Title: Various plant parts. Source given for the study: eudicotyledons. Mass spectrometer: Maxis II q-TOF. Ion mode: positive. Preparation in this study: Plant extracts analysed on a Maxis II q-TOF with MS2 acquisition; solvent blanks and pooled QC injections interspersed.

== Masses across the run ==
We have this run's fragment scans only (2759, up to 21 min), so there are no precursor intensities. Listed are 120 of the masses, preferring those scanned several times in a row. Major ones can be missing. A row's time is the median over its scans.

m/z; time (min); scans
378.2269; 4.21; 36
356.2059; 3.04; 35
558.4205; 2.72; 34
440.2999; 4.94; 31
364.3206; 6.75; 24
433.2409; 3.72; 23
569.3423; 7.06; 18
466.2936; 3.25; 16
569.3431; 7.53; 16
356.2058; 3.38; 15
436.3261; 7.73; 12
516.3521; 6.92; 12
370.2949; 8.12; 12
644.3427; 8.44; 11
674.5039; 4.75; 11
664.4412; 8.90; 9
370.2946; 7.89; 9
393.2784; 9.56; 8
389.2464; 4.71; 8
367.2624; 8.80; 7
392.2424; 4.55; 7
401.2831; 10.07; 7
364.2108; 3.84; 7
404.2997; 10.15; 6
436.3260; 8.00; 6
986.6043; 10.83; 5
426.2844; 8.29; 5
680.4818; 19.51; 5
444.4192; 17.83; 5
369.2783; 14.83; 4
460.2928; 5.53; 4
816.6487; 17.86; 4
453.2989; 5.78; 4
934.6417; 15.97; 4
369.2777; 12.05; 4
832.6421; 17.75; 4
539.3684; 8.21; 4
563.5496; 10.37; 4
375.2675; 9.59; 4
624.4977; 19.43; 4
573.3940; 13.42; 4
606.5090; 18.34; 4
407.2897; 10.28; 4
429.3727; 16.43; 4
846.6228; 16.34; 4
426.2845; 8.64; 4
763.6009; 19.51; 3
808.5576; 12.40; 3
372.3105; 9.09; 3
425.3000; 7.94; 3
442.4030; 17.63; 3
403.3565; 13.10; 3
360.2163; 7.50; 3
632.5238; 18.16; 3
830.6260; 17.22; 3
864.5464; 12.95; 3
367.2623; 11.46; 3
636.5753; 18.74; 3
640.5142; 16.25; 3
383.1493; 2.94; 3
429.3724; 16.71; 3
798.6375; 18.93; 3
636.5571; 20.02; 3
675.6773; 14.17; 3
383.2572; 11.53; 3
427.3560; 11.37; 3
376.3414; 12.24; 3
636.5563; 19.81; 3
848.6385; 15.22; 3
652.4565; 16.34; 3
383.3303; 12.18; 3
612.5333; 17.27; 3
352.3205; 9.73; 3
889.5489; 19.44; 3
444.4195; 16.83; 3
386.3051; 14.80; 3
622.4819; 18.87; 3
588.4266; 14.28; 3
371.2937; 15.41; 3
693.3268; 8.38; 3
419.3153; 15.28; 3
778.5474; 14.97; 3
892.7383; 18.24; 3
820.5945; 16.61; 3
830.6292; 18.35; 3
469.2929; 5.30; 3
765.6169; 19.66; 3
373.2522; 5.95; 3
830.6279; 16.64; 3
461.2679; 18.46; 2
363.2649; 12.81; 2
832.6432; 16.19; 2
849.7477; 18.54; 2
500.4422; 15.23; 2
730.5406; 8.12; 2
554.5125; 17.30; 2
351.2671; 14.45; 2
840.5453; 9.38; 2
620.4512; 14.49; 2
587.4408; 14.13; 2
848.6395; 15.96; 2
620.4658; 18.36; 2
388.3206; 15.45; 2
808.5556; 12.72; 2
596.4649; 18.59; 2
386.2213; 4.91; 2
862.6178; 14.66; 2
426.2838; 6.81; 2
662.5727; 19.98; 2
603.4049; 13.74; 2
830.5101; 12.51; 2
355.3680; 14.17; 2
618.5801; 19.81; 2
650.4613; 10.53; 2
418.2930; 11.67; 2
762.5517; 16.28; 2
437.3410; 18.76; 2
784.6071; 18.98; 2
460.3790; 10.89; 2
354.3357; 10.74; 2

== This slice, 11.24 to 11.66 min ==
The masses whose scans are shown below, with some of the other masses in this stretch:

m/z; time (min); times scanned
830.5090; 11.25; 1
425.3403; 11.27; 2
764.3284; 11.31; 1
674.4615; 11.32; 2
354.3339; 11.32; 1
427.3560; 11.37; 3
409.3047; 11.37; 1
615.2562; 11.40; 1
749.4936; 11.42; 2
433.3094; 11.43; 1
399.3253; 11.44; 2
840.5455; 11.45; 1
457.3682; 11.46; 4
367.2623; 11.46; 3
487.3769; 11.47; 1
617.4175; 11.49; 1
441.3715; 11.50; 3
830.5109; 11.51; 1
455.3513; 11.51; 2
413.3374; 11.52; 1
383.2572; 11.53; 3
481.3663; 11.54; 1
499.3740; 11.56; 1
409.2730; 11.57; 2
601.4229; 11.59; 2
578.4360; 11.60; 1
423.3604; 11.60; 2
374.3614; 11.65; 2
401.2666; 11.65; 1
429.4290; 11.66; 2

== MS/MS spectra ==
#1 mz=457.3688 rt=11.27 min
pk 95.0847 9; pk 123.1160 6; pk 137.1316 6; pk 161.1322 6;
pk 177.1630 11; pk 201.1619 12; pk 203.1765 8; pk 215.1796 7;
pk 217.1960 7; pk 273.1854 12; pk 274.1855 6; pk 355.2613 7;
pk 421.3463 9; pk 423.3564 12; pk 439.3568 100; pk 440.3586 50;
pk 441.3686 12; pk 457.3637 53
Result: Likely formula C30H48O3 ([M+H]+, ion C30H49O3+). This scan alone may not settle the call. (p = 0.76).
Chance of each structure for C30H48O3 [M+H]+: Bryonolic acid, CC1(C(=O)O)CCC2(C)CCC3(C)C4=C(CCC3(C)C2C1)C1(C)CCC(O)C(C)(C)C1CC4: 0.13; Ganoderique acid Z, CC(=CCCC(C)C1CCC2(C)C3=C(CCC12C)C1(C)CCC(O)C(C)(C)C1CC3)C(=O)O: 0.08; Lippiolic Acid, C=C(C)C1C(O)CC2(C)CCC3(C)C(CCC4C(C)(CCC(=O)O)C(C(=C)C)CCC43C)C12: 0.04; C=C(C)C1CCC(C)(C2CCC3(C)C2CCC2C(C)(CCC(=O)O)C(C(=C)C)CCC23C)O1: 0.03; C=C(C)C1CCC2(C)C(CCC3C4C5OCC4(CCC5(C)C)CCC32C)C1(C)CCC(=O)O: 0.03; none of these: 0.69
Peak assignments: 95.0847 C7H11+; 137.1316 C10H17+; 177.1630 C13H21+; 215.1796 C16H23+; 355.2613 C24H35O2+; 421.3463 C30H45O+; 439.3568 C30H47O2+; 457.3637 precursor

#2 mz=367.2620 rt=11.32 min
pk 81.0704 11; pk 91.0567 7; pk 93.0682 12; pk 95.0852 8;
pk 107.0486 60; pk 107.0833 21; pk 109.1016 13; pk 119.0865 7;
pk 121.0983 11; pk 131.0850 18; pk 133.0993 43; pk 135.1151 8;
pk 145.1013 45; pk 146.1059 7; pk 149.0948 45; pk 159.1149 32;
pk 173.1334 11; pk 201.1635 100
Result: Candidate ion formulas, none certain: C25H35O2+ 0.77. Under C25H35O2+: peaks explained: 201.1635 C15H21+, 149.0948 C10H13O+, 145.1013 C11H13+, 131.0850 C10H11+, 109.1016 C8H13+, 107.0486 C7H7O+, 95.0852 C7H11+, 81.0704 C6H9+.

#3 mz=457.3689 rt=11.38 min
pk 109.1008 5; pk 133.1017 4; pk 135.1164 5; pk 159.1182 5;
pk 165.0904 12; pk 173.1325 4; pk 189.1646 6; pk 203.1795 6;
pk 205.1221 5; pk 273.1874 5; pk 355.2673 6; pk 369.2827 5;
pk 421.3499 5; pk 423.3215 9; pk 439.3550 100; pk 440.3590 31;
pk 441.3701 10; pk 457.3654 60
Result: Likely formula C30H48O3 ([M+H]+, ion C30H49O3+). (p = 0.87).
Peak assignments: 109.1008 C8H13+; 165.0904 C10H13O2+; 203.1795 C15H23+; 205.1221 C13H17O2+; 439.3550 C30H47O2+; 457.3654 precursor

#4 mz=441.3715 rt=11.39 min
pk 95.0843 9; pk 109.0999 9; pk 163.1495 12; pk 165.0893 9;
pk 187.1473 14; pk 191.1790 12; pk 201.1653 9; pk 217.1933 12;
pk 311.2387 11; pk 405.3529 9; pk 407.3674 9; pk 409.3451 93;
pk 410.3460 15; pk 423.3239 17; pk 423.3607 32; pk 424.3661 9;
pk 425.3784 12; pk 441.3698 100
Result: Ion formula C30H49O2+; adduct and structure open. (p = 1.00).
Chance of each structure: Protopanaxatriol, CC(C)=CCCC(C)(O)C1CCC2(C)C1C(O)CC1C3(C)CCC(O)C(C)(C)C3C(O)CC12C as [M+H-2H2O]+: 0.25; Betulinaldehyde, C=C(C)C1CCC2(C=O)CCC3(C)C(CCC4C5(C)CCC(O)C(C)(C)C5CCC43C)C12 as [M+H]+: 0.12; CC(=O)C=CCCC(C)C1CCC2(C)C3CCC4C(C)(C)C(O)CCC45CC35CCC12C as [M+H]+: 0.04; none of these: 0.59
Peak assignments: 95.0843 C7H11+; 109.0999 C8H13+; 187.1473 C14H19+; 191.1790 C14H23+; 217.1933 C16H25+; 409.3451 C29H45O+; 423.3607 C30H47O+; 441.3698 precursor

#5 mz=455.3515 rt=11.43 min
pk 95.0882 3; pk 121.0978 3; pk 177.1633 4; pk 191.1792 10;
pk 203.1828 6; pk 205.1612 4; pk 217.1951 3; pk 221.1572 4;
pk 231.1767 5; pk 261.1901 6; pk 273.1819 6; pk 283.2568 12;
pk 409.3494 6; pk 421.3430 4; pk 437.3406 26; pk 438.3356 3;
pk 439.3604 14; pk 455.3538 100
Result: Precursor loses H2O to 437.3406.

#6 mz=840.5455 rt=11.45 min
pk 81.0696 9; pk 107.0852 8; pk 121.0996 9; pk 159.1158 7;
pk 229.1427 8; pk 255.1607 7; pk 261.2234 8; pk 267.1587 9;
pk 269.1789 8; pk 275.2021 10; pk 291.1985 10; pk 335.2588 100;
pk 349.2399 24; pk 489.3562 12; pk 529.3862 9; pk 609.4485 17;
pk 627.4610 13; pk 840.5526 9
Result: Best ion formula, uncertain: C45H78NO13+. (p = 0.56).
Peak assignments: 81.0696 C6H9+; 107.0852 C8H11+; 159.1158 C12H15+; 229.1427 C12H21O4+; 267.1587 C15H23O4+; 335.2588 C24H33N+•; 349.2399 C24H31NO+•; 489.3562 C30H49O5+; 529.3862 C33H53O5+; 627.4610 C39H63O6+; 840.5526 precursor

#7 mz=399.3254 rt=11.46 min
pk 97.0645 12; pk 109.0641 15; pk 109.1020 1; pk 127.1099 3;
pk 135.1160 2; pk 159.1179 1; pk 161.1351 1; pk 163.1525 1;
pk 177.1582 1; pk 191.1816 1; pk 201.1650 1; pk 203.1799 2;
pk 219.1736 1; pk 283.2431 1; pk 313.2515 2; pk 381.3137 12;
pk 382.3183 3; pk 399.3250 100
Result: Likely formula C27H42O2 ([M+H]+, ion C27H43O2+). (p = 0.92).
Chance of each structure for C27H42O2 [M+H]+: Cholest-4-ene-3,24-dione, CC(C)C(=O)CCC(C)C1CCC2C3CCC4=CC(=O)CCC4(C)C3CCC12C: 0.13; C=CC(C)(C)C(O)C(C)C1CCC2C3CCC4=CC(=O)CCC4(C)C3CCC12C: 0.03; none of these: 0.84
Peak assignments: 97.0645 C6H9O+; 109.0641 C7H9O+; 219.1736 C15H23O+; 313.2515 C22H33O+; 381.3137 C27H41O+; 399.3250 precursor

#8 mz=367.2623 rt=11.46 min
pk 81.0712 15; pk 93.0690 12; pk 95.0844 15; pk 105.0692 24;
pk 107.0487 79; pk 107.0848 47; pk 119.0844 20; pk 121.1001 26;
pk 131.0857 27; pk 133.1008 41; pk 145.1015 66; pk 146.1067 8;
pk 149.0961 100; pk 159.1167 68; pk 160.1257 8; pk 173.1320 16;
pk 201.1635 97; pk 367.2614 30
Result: Ion formula C25H35O2+; adduct and structure open. (p = 0.96).
Peak assignments: 93.0690 C7H9+; 95.0844 C7H11+; 105.0692 C8H9+; 107.0487 C7H7O+; 107.0848 C8H11+; 119.0844 C9H11+; 131.0857 C10H11+; 145.1015 C11H13+; 149.0961 C10H13O+; 159.1167 C12H15+; 201.1635 C15H21+; 367.2614 precursor

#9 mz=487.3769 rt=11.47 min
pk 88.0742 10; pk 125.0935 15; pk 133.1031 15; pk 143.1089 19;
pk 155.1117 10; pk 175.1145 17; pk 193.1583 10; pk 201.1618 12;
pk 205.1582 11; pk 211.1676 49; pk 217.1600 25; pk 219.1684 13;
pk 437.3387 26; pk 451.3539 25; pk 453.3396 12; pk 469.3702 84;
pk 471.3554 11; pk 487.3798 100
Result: Precursor loses 2 H2O to 451.3539.

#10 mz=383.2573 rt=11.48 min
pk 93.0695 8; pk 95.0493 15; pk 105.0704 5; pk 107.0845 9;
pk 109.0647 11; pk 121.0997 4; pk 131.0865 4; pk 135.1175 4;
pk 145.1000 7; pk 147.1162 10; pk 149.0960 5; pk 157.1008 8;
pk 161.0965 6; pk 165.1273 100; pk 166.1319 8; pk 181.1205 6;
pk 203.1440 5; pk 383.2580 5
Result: Ion formula C25H35O3+; adduct and structure open. (p = 0.91).
Peak assignments: 93.0695 C7H9+; 95.0493 C6H7O+; 105.0704 C8H9+; 107.0845 C8H11+; 109.0647 C7H9O+; 145.1000 C11H13+; 149.0960 C10H13O+; 157.1008 C12H13+; 165.1273 C11H17O+; 383.2580 precursor

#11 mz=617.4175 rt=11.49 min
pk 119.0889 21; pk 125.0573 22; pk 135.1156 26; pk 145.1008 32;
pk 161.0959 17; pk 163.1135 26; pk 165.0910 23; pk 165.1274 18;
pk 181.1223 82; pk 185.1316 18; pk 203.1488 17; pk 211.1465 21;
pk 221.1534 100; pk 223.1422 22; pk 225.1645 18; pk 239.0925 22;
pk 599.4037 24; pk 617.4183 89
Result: Best ion formula, uncertain: C40H57O5+. (p = 0.63).
Peak assignments: 145.1008 C11H13+; 161.0959 C11H13O+; 165.0910 C10H13O2+; 165.1274 C11H17O+; 181.1223 C11H17O2+; 185.1316 C14H17+; 211.1465 C16H19+; 221.1534 C14H21O2+; 617.4183 precursor

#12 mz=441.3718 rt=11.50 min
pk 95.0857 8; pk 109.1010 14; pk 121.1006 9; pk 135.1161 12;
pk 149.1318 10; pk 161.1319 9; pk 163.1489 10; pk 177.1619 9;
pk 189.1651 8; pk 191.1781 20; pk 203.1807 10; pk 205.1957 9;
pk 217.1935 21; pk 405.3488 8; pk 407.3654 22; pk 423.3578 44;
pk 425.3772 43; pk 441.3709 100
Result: Precursor loses 2 H2O to 405.3488. By mass alone: 109.1010 C8H13+, 95.0857 C7H11+.

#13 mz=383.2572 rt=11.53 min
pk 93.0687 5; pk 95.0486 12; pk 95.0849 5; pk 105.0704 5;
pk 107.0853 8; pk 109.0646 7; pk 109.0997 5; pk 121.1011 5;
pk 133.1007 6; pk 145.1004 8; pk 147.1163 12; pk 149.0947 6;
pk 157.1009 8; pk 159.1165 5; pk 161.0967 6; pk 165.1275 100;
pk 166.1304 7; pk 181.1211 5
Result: Ion formula C25H35O3+; adduct and structure open. (p = 0.91).
Peak assignments: 93.0687 C7H9+; 95.0486 C6H7O+; 95.0849 C7H11+; 105.0704 C8H9+; 107.0853 C8H11+; 109.0646 C7H9O+; 145.1004 C11H13+; 149.0947 C10H13O+; 157.1009 C12H13+; 159.1165 C12H15+; 165.1275 C11H17O+; 181.1211 C11H17O2+

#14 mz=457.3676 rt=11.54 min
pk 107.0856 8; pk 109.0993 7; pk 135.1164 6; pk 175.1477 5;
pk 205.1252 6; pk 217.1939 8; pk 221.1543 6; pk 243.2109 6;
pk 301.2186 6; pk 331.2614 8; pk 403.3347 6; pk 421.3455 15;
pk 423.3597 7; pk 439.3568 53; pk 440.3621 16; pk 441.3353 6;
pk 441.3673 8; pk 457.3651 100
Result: Ion formula C30H49O3+; adduct and structure open. This scan alone may not settle the call. (p = 0.95).
Peak assignments: 107.0856 C8H11+; 217.1939 C16H25+; 243.2109 C18H27+; 331.2614 C22H35O2+; 403.3347 C30H43+; 421.3455 C30H45O+; 439.3568 C30H47O2+; 441.3353 C29H45O3+; 457.3651 precursor

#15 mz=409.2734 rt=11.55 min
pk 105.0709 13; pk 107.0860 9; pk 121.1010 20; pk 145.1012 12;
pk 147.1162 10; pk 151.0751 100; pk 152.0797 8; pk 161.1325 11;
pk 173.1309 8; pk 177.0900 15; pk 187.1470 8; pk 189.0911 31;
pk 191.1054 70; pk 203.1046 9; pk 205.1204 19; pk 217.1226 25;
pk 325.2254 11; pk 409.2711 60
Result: Ion formula C27H37O3+; adduct and structure open. (p = 0.99).
Peak assignments: 107.0860 C8H11+; 145.1012 C11H13+; 151.0751 C9H11O2+; 177.0900 C11H13O2+; 187.1470 C14H19+; 189.0911 C12H13O2+; 191.1054 C12H15O2+; 409.2711 precursor

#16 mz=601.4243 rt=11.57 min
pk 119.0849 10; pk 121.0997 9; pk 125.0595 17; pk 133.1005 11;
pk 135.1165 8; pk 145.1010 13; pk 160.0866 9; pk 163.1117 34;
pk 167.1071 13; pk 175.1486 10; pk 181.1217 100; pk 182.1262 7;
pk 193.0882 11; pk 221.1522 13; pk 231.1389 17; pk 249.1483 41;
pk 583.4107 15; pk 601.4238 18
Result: Ion formula C40H57O4+; adduct and structure open. (p = 0.98).
Peak assignments: 119.0849 C9H11+; 125.0595 C7H9O2+; 145.1010 C11H13+; 163.1117 C11H15O+; 181.1217 C11H17O2+; 221.1522 C14H21O2+; 249.1483 C15H21O3+; 583.4107 C40H55O3+; 601.4238 precursor

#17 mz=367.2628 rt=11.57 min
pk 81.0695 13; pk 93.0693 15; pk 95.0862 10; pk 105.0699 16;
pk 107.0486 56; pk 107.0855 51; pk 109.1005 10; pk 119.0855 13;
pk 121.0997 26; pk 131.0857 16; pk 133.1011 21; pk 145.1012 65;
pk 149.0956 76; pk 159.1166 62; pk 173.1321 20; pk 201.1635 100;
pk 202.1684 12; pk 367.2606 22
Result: Ion formula C25H35O2+; adduct and structure open. (p = 0.96).
Peak assignments: 81.0695 C6H9+; 93.0693 C7H9+; 95.0862 C7H11+; 105.0699 C8H9+; 107.0486 C7H7O+; 107.0855 C8H11+; 109.1005 C8H13+; 119.0855 C9H11+; 131.0857 C10H11+; 145.1012 C11H13+; 149.0956 C10H13O+; 159.1166 C12H15+; 201.1635 C15H21+; 367.2606 precursor

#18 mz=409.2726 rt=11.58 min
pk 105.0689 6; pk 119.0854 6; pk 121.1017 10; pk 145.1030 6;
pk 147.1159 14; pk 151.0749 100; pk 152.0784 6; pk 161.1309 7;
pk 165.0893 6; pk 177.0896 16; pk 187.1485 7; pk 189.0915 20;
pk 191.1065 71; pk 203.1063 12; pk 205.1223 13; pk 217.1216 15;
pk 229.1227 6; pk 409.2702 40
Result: Ion formula C27H37O3+; adduct and structure open. (p = 1.00).
Peak assignments: 105.0689 C8H9+; 119.0854 C9H11+; 151.0749 C9H11O2+; 177.0896 C11H13O2+; 191.1065 C12H15O2+; 203.1063 C13H15O2+; 205.1223 C13H17O2+; 217.1216 C14H17O2+; 409.2702 precursor

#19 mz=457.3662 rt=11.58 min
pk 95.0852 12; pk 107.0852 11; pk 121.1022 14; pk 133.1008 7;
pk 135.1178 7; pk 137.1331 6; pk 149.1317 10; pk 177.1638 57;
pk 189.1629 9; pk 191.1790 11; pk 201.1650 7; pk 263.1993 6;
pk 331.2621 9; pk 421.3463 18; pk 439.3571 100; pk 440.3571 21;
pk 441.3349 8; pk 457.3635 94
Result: Likely formula C30H48O3 ([M+H]+, ion C30H49O3+). (p = 0.86).
Peak assignments: 95.0852 C7H11+; 107.0852 C8H11+; 177.1638 C13H21+; 189.1629 C14H21+; 191.1790 C14H23+; 263.1993 C17H27O2+; 331.2621 C22H35O2+; 421.3463 C30H45O+; 439.3571 C30H47O2+; 441.3349 C29H45O3+; 457.3635 precursor

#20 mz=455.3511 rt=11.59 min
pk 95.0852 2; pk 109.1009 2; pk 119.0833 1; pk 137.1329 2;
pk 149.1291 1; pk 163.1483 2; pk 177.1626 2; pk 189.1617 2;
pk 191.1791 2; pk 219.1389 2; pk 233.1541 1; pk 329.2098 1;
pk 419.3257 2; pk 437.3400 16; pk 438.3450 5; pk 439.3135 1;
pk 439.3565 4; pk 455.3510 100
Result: Likely formula C30H46O3 ([M+H]+, ion C30H47O3+). (p = 0.77).
Peak assignments: 95.0852 C7H11+; 109.1009 C8H13+; 137.1329 C10H17+; 163.1483 C12H19+; 177.1626 C13H21+; 191.1791 C14H23+; 329.2098 C21H29O3+; 437.3400 C30H45O2+; 455.3510 precursor

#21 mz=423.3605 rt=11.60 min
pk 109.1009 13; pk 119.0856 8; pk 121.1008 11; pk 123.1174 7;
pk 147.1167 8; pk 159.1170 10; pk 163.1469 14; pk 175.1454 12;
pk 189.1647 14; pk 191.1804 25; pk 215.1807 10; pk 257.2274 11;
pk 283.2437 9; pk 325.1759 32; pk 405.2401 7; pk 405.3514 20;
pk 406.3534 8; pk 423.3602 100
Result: Best ion formula, uncertain: C30H47O+.

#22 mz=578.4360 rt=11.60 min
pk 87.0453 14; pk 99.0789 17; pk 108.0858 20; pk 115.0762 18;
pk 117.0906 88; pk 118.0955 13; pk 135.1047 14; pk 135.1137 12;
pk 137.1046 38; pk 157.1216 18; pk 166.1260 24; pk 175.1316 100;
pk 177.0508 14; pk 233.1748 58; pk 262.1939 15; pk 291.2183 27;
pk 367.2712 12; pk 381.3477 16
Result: By mass alone: 157.1216 C9H17O2+, 117.0906 C6H13O2+.

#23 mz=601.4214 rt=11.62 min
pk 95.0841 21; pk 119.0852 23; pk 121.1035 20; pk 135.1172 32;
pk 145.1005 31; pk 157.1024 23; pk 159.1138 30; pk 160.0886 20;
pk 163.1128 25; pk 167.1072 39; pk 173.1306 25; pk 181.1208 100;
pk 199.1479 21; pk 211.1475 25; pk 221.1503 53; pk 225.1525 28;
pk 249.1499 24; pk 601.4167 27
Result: Ion formula C40H57O4+; adduct and structure open. This scan alone may not settle the call.

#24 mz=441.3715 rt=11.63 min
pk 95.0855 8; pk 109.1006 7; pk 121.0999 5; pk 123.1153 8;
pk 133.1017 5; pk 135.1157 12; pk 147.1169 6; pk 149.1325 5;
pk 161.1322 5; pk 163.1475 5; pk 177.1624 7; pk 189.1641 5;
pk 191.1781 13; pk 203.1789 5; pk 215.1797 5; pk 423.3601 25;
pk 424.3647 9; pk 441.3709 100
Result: Ion formula C30H49O2+; adduct and structure open. (p = 1.00). Class: Prenol lipids.
Peak assignments: 95.0855 C7H11+; 109.1006 C8H13+; 163.1475 C12H19+; 177.1624 C13H21+; 189.1641 C14H21+; 191.1781 C14H23+; 203.1789 C15H23+; 215.1797 C16H23+; 423.3601 C30H47O+; 441.3709 precursor

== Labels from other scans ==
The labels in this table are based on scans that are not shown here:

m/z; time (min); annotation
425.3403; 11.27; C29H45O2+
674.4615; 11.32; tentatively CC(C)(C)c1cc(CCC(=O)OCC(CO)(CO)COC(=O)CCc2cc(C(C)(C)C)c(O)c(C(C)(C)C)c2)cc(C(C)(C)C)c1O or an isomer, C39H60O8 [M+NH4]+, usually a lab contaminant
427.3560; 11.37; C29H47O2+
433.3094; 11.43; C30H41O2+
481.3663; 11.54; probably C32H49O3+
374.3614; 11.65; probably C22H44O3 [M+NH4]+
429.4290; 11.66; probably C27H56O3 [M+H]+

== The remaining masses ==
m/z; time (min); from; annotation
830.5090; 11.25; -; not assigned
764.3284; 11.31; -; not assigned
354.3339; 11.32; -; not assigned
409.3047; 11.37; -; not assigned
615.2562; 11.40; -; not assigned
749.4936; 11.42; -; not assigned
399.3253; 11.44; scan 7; probably C27H42O2 [M+H]+
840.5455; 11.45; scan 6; tentatively C45H78NO13+
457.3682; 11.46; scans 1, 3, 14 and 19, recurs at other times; probably C30H48O3 [M+H]+ (perhaps background, or a peak's tail)
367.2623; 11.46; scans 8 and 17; C25H35O2+
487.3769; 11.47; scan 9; not assigned
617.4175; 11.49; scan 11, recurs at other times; tentatively C40H57O5+ (perhaps background, or a peak's tail)
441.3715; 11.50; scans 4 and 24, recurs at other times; C30H49O2+ (perhaps background, or a peak's tail)
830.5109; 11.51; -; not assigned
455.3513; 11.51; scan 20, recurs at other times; probably C30H46O3 [M+H]+ (perhaps background, or a peak's tail)
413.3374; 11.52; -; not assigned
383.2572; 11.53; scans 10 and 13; C25H35O3+
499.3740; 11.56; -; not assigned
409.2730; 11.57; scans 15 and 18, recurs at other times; C27H37O3+ (perhaps background, or a peak's tail)
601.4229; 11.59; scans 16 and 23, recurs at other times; C40H57O4+ (perhaps background, or a peak's tail)
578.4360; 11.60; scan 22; not assigned
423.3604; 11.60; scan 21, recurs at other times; tentatively C30H47O+ (perhaps background, or a peak's tail)
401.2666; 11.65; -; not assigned